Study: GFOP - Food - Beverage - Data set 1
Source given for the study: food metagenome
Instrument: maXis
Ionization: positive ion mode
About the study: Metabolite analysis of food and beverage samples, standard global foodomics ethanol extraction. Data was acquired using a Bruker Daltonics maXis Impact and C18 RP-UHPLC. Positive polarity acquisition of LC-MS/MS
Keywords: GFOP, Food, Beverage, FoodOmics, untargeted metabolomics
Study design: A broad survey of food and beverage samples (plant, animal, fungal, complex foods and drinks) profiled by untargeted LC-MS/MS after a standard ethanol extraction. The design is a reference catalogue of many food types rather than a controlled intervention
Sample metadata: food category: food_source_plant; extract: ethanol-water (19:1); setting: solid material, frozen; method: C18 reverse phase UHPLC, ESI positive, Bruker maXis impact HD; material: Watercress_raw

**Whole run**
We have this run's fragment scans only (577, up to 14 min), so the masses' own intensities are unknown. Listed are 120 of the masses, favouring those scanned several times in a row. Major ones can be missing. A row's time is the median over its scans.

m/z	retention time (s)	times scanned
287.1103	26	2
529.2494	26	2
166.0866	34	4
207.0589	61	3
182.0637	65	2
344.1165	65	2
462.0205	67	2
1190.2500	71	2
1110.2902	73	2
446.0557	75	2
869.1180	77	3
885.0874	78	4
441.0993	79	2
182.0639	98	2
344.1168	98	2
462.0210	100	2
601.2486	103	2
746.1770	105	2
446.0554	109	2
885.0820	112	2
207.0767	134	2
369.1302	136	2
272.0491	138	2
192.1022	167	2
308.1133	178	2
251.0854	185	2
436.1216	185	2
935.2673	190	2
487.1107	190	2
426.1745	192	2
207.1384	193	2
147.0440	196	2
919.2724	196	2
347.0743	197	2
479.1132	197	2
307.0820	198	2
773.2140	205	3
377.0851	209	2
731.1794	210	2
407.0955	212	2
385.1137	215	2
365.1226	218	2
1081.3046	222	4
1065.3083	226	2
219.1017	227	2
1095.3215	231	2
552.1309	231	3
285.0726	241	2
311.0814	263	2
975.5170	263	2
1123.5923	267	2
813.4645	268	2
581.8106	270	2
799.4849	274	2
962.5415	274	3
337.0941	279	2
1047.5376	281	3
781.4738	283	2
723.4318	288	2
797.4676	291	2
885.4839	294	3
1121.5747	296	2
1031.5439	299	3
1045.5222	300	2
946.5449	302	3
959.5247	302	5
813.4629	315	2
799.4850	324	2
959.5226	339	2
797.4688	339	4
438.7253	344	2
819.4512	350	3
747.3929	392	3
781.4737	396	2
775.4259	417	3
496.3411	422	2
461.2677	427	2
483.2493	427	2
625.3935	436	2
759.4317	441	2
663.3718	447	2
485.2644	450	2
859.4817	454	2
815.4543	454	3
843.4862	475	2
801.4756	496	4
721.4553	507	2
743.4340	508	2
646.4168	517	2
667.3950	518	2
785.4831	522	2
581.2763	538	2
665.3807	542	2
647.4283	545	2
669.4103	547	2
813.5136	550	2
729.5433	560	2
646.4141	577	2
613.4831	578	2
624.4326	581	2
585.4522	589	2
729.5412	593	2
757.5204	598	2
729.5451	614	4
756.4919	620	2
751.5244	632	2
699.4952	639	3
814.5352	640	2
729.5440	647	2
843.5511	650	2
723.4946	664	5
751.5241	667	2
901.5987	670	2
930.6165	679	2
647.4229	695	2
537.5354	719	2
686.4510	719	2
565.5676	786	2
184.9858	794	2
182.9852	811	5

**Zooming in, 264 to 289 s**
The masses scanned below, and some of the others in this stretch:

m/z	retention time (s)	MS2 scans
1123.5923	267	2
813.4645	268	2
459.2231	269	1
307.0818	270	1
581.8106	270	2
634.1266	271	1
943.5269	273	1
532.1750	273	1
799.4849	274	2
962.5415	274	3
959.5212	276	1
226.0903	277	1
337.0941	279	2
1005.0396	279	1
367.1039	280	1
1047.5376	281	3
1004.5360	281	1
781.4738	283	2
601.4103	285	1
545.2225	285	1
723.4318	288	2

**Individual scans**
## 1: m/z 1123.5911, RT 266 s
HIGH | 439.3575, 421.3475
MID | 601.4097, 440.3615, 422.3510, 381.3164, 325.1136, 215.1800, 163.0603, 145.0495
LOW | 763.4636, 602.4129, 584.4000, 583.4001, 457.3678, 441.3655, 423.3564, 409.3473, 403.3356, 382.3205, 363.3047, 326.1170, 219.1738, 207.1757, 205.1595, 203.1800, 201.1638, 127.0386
Ion C54H91O24+, likely [M+H]+ of C54H90O24; structure open. Confidence 0.98. Class: Prenol lipids.
Peak assignments: 145.0495 C6H9O4+; 163.0603 C6H11O5+; 201.1638 C15H21+; 203.1800 C15H23+; 215.1800 C16H23+; 325.1136 C12H21O10+; 363.3047 C27H39+; 381.3164 C27H41O+; 403.3356 C30H43+; 421.3475 C30H45O+; 439.3575 C30H47O2+; 457.3678 C30H49O3+; 763.4636 C42H67O12+

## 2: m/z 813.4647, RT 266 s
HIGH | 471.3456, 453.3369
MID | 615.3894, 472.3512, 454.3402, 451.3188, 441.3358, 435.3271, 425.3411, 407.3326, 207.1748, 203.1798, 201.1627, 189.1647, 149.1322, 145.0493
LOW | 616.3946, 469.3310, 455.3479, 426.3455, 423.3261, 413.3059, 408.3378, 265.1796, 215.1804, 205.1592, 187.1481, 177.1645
[M+H]+ of C42H68O15; probably 3-Glu-28-Glu-Bayogenin (NMR), CC1(C)CCC2(C(=O)OC3OC(CO)C(O)C(O)C3O)CCC3(C)C(=CCC4C5(C)CC(O)C(OC6OC(CO)C(O)C(O)C6O)C(C)(CO)C5CCC43C)C2C1 or a near isomer. Confidence 0.76.
Peak assignments: 145.0493 C6H9O4+; 149.1322 C11H17+; 177.1645 C13H21+; 187.1481 C14H19+; 189.1647 C14H21+; 203.1798 C15H23+; 205.1592 C14H21O+; 207.1748 C14H23O+; 215.1804 C16H23+; 265.1796 C16H25O3+; 407.3326 C29H43O+; 413.3059 C27H41O3+; 423.3261 C29H43O2+; 425.3411 C29H45O2+; 435.3271 C30H43O2+; 441.3358 C29H45O3+; 453.3369 C30H45O3+; 469.3310 C30H45O4+; 615.3894 C36H55O8+

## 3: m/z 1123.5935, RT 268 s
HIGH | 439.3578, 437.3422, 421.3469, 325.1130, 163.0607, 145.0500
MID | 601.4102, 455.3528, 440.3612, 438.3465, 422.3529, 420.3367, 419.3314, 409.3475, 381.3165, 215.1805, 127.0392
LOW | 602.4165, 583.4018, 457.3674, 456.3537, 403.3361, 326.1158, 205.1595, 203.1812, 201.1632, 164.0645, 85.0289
Ion C54H91O24+, likely [M+H]+ of C54H90O24; structure open. Confidence 0.97. Class: Prenol lipids.
Peak assignments: 85.0289 C4H5O2+; 127.0392 C6H7O3+; 145.0500 C6H9O4+; 163.0607 C6H11O5+; 201.1632 C15H21+; 205.1595 C14H21O+; 215.1805 C16H23+; 325.1130 C12H21O10+; 381.3165 C27H41O+; 403.3361 C30H43+; 409.3475 C29H45O+; 419.3314 C30H43O+; 421.3469 C30H45O+; 437.3422 C30H45O2+; 439.3578 C30H47O2+; 455.3528 C30H47O3+; 457.3674 C30H49O3+

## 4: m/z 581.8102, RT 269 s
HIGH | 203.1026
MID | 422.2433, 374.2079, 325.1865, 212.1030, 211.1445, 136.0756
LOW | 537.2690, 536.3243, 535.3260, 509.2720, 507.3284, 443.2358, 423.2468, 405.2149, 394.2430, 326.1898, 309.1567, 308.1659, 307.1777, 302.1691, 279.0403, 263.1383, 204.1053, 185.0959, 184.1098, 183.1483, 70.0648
Small ions: 136.0756 C8H10NO+, 70.0648 C4H8N+.

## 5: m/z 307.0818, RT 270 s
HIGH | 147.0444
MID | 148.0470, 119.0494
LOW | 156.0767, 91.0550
Best ion formula, uncertain: C15H15O7+. Confidence 0.86.
Peak assignments: 119.0494 C8H7O+; 147.0444 C9H7O2+

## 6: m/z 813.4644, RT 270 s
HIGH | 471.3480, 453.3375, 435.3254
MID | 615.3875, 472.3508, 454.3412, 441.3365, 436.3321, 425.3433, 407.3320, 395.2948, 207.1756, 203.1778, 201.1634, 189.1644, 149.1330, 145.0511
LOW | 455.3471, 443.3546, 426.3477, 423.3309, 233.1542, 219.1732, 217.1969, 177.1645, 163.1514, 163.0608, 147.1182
[M+H]+ of C42H68O15; probably 3-Glu-28-Glu-Bayogenin (NMR), CC1(C)CCC2(C(=O)OC3OC(CO)C(O)C(O)C3O)CCC3(C)C(=CCC4C5(C)CC(O)C(OC6OC(CO)C(O)C(O)C6O)C(C)(CO)C5CCC43C)C2C1 or a near isomer. Confidence 0.77. Class: Prenol lipids.
Peak assignments: 149.1330 C11H17+; 163.0608 C6H11O5+; 177.1645 C13H21+; 189.1644 C14H21+; 201.1634 C15H21+; 233.1542 C15H21O2+; 395.2948 C27H39O2+; 407.3320 C29H43O+; 423.3309 C22H47O7+; 425.3433 C29H45O2+; 435.3254 C30H43O2+; 441.3365 C29H45O3+; 453.3375 C30H45O3+; 471.3480 C30H47O4+

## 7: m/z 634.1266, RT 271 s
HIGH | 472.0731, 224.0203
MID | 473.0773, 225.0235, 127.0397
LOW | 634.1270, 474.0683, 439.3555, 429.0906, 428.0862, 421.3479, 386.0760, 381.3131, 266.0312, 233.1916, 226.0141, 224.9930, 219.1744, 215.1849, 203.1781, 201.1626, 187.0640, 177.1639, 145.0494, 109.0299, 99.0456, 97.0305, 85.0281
Neutral losses: C6H10O5 to 472.0731. Small ions: 127.0397 C6H7O3+.

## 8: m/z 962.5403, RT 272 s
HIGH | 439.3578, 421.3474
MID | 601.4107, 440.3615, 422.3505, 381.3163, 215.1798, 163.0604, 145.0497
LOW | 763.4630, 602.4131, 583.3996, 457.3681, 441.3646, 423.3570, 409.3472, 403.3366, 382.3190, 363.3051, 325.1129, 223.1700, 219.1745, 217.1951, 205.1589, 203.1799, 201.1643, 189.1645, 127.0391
Small ions: 163.0604 C6H11O5+, 145.0497 C6H9O4+.

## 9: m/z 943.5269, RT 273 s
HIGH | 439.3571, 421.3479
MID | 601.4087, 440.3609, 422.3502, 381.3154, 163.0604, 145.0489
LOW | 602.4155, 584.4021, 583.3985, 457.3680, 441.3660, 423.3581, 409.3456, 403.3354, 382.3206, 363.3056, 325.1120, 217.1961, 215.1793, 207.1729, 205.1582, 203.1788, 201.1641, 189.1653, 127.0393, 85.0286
Ion C48H79O18+, likely [M+H]+ of C48H78O18; structure open. Confidence 0.87.
Peak assignments: 145.0489 C6H9O4+; 163.0604 C6H11O5+; 215.1793 C16H23+; 381.3154 C27H41O+; 403.3354 C30H43+; 421.3479 C30H45O+; 439.3571 C30H47O2+; 583.3985 C36H55O6+; 601.4087 C36H57O7+

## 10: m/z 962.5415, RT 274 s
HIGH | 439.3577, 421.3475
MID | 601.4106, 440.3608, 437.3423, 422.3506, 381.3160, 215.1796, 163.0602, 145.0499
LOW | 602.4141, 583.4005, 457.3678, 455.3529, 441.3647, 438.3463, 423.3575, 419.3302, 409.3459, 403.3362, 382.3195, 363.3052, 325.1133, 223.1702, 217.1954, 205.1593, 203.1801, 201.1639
Small ions: 163.0602 C6H11O5+, 145.0499 C6H9O4+.

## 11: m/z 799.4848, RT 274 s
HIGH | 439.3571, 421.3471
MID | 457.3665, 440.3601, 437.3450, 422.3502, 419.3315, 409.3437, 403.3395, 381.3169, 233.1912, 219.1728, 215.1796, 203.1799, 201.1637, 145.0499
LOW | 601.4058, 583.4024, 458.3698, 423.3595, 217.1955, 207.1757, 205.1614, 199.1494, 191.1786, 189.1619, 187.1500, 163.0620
Ion C42H71O14+, likely [M+H]+ of C42H70O14; structure open. Confidence 0.91.
Peak assignments: 145.0499 C6H9O4+; 201.1637 C15H21+; 203.1799 C15H23+; 215.1796 C16H23+; 217.1955 C16H25+; 233.1912 C16H25O+; 381.3169 C27H41O+; 419.3315 C30H43O+; 421.3471 C30H45O+; 439.3571 C30H47O2+; 457.3665 C30H49O3+

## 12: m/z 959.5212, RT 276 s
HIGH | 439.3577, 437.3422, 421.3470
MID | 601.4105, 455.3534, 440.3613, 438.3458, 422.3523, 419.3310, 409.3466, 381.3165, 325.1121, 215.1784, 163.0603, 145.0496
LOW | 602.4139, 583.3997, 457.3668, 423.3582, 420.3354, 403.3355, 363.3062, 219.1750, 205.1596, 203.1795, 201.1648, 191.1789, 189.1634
Tentatively CC1OC(OC2C(OC3C(OC4CCC5(C)C(CCC6(C)C5CC=C5C7CC(C)(CO)CC(O)C7(C)CCC56C)C4(C)CO)OC(C(=O)O)C(O)C3O)OC(CO)C(O)C2O)C(O)C(O)C1O or a related isomer (C48H78O19, [M+H]+). Confidence 0.52.
Ranked candidates for C48H78O19 [M+H]+: CC1OC(OC2C(OC3C(OC4CCC5(C)C(CCC6(C)C5CC=C5C7CC(C)(CO)CC(O)C7(C)CCC56C)C4(C)CO)OC(C(=O)O)C(O)C3O)OC(CO)C(O)C2O)C(O)C(O)C1O: 14%; soyasaponin A3, CC1OC(OC2C(OC3C(OC4CCC5(C)C(CCC6(C)C5CC=C5C7CC(C)(C)C(O)C(O)C7(C)CCC56C)C4(C)CO)OC(C(=O)O)C(O)C3O)OC(CO)C(O)C2O)C(O)C(O)C1O: 12%; something else: 74%
Peak assignments: 145.0496 C6H9O4+; 163.0603 C6H11O5+; 189.1634 C14H21+; 191.1789 C14H23+; 201.1648 C15H21+; 203.1795 C15H23+; 205.1596 C14H21O+; 219.1750 C15H23O+; 325.1121 C12H21O10+; 363.3062 C27H39+; 381.3165 C27H41O+; 403.3355 C30H43+; 409.3466 C29H45O+; 419.3310 C30H43O+; 421.3470 C30H45O+; 437.3422 C30H45O2+; 439.3577 C30H47O2+; 455.3534 C30H47O3+; 457.3668 C30H49O3+; 583.3997 C36H55O6+; 601.4105 C36H57O7+

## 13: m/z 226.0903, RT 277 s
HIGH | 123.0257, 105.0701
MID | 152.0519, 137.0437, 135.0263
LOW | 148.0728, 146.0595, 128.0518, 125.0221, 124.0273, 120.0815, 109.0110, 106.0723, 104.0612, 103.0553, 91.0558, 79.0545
Best ion formula, uncertain: C11H16NO2S+. Confidence 0.78.
Peak assignments: 79.0545 C6H7+; 103.0553 C8H7+; 105.0701 C8H9+; 123.0257 C7H7S+; 135.0263 C8H7S+ (C3H9NO2 lost)

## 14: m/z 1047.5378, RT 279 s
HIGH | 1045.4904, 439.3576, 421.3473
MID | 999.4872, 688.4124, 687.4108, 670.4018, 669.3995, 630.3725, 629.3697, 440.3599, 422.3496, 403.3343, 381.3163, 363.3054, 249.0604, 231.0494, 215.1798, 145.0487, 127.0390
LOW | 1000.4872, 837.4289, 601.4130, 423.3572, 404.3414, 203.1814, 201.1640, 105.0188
Ion C51H83O22+, likely [M+H]+ of C51H82O22; structure open. Confidence 0.84.
Peak assignments: 105.0188 C3H5O4+; 127.0390 C6H7O3+; 201.1640 C15H21+; 215.1798 C16H23+; 231.0494 C9H11O7+; 249.0604 C9H13O8+; 363.3054 C27H39+; 381.3163 C27H41O+; 421.3473 C30H45O+; 439.3576 C30H47O2+; 629.3697 C36H53O9+; 669.3995 C39H57O9+; 687.4108 C39H59O10+; 837.4289 C43H65O16+

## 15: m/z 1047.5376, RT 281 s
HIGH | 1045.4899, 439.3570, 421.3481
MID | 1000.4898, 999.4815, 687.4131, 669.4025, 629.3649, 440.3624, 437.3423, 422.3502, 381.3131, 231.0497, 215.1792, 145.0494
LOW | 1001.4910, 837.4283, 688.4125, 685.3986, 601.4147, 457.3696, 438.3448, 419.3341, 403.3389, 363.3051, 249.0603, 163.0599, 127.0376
Ion C51H83O22+, likely [M+H]+ of C51H82O22; structure open. Confidence 0.84.
Peak assignments: 145.0494 C6H9O4+; 163.0599 C6H11O5+; 215.1792 C16H23+; 231.0497 C9H11O7+; 249.0603 C9H13O8+; 363.3051 C27H39+; 421.3481 C30H45O+; 437.3423 C30H45O2+; 439.3570 C30H47O2+; 457.3696 C30H49O3+; 601.4147 C29H61O12+; 669.4025 C39H57O9+; 687.4131 C39H59O10+; 837.4283 C43H65O16+; 999.4815 C49H75O21+; 1000.4898 C49H76O21+•

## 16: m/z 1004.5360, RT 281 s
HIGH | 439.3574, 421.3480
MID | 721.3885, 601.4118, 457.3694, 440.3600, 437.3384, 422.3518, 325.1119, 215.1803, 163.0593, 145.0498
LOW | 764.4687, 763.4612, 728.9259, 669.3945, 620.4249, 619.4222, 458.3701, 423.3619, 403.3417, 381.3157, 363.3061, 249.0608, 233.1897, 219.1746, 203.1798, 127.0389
Small ions: 145.0498 C6H9O4+, 127.0389 C6H7O3+.

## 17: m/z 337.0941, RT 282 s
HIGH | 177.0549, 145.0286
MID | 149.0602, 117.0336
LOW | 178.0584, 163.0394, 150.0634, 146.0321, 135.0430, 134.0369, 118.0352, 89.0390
Formula candidates: C17H13N4O4+ 0.26.

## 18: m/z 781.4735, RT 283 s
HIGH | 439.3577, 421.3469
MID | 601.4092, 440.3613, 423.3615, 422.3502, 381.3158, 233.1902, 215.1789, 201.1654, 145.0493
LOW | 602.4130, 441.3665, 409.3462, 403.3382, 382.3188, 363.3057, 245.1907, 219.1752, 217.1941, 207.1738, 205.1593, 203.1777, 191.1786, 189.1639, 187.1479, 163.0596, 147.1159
Composition C42H69O13+; not identified further. Confidence 1.00. Class: Prenol lipids.
Peak assignments: 145.0493 C6H9O4+; 163.0596 C6H11O5+; 187.1479 C14H19+; 189.1639 C14H21+; 205.1593 C14H21O+; 207.1738 C14H23O+; 215.1789 C16H23+; 219.1752 C15H23O+; 233.1902 C16H25O+; 245.1907 C17H25O+; 363.3057 C27H39+; 381.3158 C27H41O+; 409.3462 C29H45O+; 421.3469 C30H45O+; 423.3615 C30H47O+; 439.3577 C30H47O2+; 601.4092 C36H57O7+

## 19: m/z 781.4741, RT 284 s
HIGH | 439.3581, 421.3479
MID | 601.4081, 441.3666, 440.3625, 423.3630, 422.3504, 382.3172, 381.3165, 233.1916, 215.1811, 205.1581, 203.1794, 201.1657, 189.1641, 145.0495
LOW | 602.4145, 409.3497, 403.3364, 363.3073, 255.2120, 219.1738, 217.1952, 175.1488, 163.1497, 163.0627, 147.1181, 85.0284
Composition C42H69O13+; not identified further. Confidence 1.00. Class: Prenol lipids.
Peak assignments: 85.0284 C4H5O2+; 145.0495 C6H9O4+; 175.1488 C13H19+; 189.1641 C14H21+; 203.1794 C15H23+; 205.1581 C14H21O+; 217.1952 C16H25+; 219.1738 C15H23O+; 381.3165 C27H41O+; 403.3364 C30H43+; 421.3479 C30H45O+; 423.3630 C30H47O+; 439.3581 C30H47O2+

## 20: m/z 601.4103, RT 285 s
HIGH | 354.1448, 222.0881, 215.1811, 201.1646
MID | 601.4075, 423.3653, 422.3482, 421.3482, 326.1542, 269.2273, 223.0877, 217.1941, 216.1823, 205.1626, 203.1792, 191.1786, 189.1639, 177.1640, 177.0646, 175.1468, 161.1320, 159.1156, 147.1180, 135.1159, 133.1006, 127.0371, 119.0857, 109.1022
Best ion formula, uncertain: C36H57O7+.

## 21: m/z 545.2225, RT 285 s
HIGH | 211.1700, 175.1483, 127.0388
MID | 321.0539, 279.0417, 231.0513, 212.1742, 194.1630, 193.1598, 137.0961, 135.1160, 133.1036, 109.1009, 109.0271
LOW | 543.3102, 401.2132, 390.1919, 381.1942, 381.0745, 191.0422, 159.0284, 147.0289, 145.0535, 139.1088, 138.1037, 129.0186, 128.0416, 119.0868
Best ion formula, uncertain: C25H37O13+. A better scan would help confirm this. Confidence 0.54.
Peak assignments: 109.1009 C8H13+; 127.0388 C6H7O3+; 129.0186 C5H5O4+; 135.1160 C10H15+; 137.0961 C9H13O+; 147.0289 C5H7O5+; 159.0284 C6H7O5+; 175.1483 C13H19+; 193.1598 C13H21O+; 211.1700 C13H23O2+

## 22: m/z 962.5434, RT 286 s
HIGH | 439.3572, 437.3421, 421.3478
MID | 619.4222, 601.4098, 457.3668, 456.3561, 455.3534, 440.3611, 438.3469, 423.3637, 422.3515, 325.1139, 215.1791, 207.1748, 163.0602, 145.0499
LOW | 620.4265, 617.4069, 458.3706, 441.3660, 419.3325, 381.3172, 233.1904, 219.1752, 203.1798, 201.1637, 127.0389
Small ions: 163.0602 C6H11O5+, 145.0499 C6H9O4+, 127.0389 C6H7O3+.

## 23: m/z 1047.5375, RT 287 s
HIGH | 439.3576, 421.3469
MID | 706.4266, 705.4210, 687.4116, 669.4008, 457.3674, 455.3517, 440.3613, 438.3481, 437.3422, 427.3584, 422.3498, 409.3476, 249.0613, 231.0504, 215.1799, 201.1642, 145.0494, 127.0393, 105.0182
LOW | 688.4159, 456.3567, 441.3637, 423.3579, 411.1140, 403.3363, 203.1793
Ion C51H83O22+, likely [M+H]+ of C51H82O22; structure open. Confidence 0.97.
Peak assignments: 105.0182 C3H5O4+; 127.0393 C6H7O3+; 145.0494 C6H9O4+; 201.1642 C15H21+; 203.1793 C15H23+; 215.1799 C16H23+; 231.0504 C9H11O7+; 249.0613 C9H13O8+; 403.3363 C30H43+; 409.3476 C29H45O+; 411.1140 C15H23O13+; 421.3469 C30H45O+; 427.3584 C29H47O2+; 437.3422 C30H45O2+; 439.3576 C30H47O2+; 455.3517 C30H47O3+; 457.3674 C30H49O3+; 669.4008 C39H57O9+; 687.4116 C39H59O10+; 705.4210 C39H61O11+

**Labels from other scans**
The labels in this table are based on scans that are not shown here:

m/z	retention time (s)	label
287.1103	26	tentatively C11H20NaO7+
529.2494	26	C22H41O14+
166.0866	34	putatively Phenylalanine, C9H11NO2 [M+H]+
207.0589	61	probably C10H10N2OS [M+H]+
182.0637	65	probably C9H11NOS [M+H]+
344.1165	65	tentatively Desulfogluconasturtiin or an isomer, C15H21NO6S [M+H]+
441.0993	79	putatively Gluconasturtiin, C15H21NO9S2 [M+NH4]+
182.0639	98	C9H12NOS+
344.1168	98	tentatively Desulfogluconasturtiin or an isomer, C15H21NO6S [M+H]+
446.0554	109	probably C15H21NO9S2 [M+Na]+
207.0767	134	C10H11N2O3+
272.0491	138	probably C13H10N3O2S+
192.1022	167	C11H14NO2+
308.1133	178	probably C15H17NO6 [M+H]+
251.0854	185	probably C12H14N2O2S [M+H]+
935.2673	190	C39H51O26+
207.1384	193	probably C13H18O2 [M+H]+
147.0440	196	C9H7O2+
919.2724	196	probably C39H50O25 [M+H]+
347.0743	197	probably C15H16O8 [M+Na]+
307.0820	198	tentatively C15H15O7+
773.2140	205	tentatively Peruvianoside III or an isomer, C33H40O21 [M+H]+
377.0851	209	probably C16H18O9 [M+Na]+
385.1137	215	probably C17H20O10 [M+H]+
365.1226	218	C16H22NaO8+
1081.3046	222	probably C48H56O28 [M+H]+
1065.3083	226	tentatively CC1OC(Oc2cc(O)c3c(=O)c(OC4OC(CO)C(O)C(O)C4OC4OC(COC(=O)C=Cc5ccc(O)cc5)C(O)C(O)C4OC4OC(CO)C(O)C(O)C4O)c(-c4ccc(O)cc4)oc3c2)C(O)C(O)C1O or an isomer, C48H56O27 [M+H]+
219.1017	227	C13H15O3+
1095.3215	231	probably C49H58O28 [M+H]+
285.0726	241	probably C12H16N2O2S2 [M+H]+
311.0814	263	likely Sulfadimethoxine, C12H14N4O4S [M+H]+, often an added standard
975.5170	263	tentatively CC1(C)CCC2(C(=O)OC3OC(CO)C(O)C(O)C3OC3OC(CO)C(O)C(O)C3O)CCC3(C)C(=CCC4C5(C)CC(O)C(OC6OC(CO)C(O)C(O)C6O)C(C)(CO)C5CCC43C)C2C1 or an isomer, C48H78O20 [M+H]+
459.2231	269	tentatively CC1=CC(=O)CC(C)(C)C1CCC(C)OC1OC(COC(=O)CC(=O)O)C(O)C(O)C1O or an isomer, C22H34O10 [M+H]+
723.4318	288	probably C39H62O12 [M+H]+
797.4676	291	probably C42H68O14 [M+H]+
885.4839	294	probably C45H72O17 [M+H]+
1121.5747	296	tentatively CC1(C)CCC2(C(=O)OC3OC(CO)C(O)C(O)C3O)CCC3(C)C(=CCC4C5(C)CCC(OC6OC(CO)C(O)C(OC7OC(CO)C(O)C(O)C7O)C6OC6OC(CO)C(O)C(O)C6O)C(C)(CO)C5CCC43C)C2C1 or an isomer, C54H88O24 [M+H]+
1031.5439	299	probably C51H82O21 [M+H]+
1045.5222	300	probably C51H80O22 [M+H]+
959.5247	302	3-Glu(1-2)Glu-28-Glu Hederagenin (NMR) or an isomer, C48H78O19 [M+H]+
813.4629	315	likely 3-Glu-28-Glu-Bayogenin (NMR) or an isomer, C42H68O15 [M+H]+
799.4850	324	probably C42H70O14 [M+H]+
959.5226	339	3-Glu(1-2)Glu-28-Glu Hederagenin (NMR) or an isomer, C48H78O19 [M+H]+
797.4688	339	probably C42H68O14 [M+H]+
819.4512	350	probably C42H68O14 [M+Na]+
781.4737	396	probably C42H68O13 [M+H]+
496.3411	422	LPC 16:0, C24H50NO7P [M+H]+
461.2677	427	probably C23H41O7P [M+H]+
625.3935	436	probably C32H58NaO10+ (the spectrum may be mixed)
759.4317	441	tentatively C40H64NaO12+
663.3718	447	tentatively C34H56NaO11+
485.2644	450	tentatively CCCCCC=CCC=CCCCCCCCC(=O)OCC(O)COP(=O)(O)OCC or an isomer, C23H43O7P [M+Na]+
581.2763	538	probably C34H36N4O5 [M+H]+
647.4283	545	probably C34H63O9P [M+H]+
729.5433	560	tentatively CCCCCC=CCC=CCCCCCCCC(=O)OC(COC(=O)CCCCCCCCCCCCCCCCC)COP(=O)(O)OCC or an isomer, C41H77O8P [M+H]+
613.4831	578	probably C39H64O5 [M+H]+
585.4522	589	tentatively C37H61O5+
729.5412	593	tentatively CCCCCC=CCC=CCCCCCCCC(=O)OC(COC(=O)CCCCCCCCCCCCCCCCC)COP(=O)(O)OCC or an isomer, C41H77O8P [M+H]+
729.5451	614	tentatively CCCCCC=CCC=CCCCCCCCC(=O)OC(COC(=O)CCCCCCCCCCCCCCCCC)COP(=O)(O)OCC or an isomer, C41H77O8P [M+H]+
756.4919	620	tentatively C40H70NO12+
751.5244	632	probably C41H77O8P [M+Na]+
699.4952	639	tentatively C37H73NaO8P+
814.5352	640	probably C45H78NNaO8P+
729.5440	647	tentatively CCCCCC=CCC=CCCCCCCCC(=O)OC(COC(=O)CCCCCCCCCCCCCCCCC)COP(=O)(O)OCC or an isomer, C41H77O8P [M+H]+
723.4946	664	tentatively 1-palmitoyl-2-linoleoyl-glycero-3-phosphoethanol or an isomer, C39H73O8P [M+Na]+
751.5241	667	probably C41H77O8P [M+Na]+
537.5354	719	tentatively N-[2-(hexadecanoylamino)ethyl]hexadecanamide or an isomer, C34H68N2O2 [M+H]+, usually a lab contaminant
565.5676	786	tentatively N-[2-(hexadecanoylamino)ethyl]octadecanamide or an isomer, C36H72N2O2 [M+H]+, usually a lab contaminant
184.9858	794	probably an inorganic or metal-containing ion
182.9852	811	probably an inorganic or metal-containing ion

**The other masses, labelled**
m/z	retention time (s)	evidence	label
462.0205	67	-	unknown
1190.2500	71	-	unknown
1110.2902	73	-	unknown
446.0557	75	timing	probably [M+Na]+ of the molecule that gives 441.0993 (putatively Gluconasturtiin)
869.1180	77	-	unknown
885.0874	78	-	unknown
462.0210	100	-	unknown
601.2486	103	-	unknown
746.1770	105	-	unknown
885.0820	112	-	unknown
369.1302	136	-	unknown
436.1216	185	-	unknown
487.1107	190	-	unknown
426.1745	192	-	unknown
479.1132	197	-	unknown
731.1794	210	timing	probably [2M+Na]+ of the molecule that gives 377.0851 (C16H18O9)
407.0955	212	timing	probably [M+Na]+ of the molecule that gives 385.1137 (C17H20O10)
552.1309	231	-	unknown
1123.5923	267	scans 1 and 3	probably C54H90O24 [M+H]+
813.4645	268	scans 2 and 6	likely 3-Glu-28-Glu-Bayogenin (NMR) or an isomer, C42H68O15 [M+H]+
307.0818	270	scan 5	tentatively C15H15O7+
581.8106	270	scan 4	unknown
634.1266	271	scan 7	unknown
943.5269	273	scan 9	probably C48H78O18 [M+H]+
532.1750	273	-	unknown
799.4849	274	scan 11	probably C42H70O14 [M+H]+
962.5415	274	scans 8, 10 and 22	unknown
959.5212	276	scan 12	tentatively CC1OC(OC2C(OC3C(OC4CCC5(C)C(CCC6(C)C5CC=C5C7CC(C)(CO)CC(O)C7(C)CCC56C)C4(C)CO)OC(C(=O)O)C(O)C3O)OC(CO)C(O)C2O)C(O)C(O)C1O or an isomer, C48H78O19 [M+H]+
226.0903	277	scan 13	tentatively C11H16NO2S+
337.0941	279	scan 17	unknown
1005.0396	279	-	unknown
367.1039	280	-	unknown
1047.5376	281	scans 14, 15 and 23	probably C51H82O22 [M+H]+
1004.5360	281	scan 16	unknown
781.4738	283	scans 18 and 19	C42H69O13+
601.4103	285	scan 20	tentatively C36H57O7+
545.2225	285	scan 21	tentatively C25H37O13+
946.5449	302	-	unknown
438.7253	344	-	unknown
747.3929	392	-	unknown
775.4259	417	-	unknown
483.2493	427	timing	probably [M+Na]+ of the molecule that gives 461.2677 (C23H41O7P)
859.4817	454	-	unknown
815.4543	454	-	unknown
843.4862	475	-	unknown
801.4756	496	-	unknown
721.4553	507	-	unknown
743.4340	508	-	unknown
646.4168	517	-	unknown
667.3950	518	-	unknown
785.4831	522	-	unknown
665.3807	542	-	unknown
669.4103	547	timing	probably [M+Na]+ of the molecule that gives 647.4283 (C34H63O9P)
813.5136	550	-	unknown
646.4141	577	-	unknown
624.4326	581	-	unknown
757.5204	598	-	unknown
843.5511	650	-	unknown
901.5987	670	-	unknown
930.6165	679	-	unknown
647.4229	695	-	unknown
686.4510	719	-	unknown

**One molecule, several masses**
- At 79 s, 2 masses probably come from one molecule, putatively Gluconasturtiin (C15H21NO9S2): 441.0993 [M+NH4]+ and 446.0557 [M+Na]+.
- At 209 s, 2 masses probably come from one molecule, C16H18O9: 377.0851 [M+Na]+ and 731.1794 [2M+Na]+.
- At 215 s, 2 masses probably come from one molecule, C17H20O10: 385.1137 [M+H]+ and 407.0955 [M+Na]+.
- At 427 s, 2 masses probably come from one molecule, C23H41O7P: 461.2677 [M+H]+ and 483.2493 [M+Na]+.
- At 545 s, 2 masses probably come from one molecule, C34H63O9P: 647.4283 [M+H]+ and 669.4103 [M+Na]+.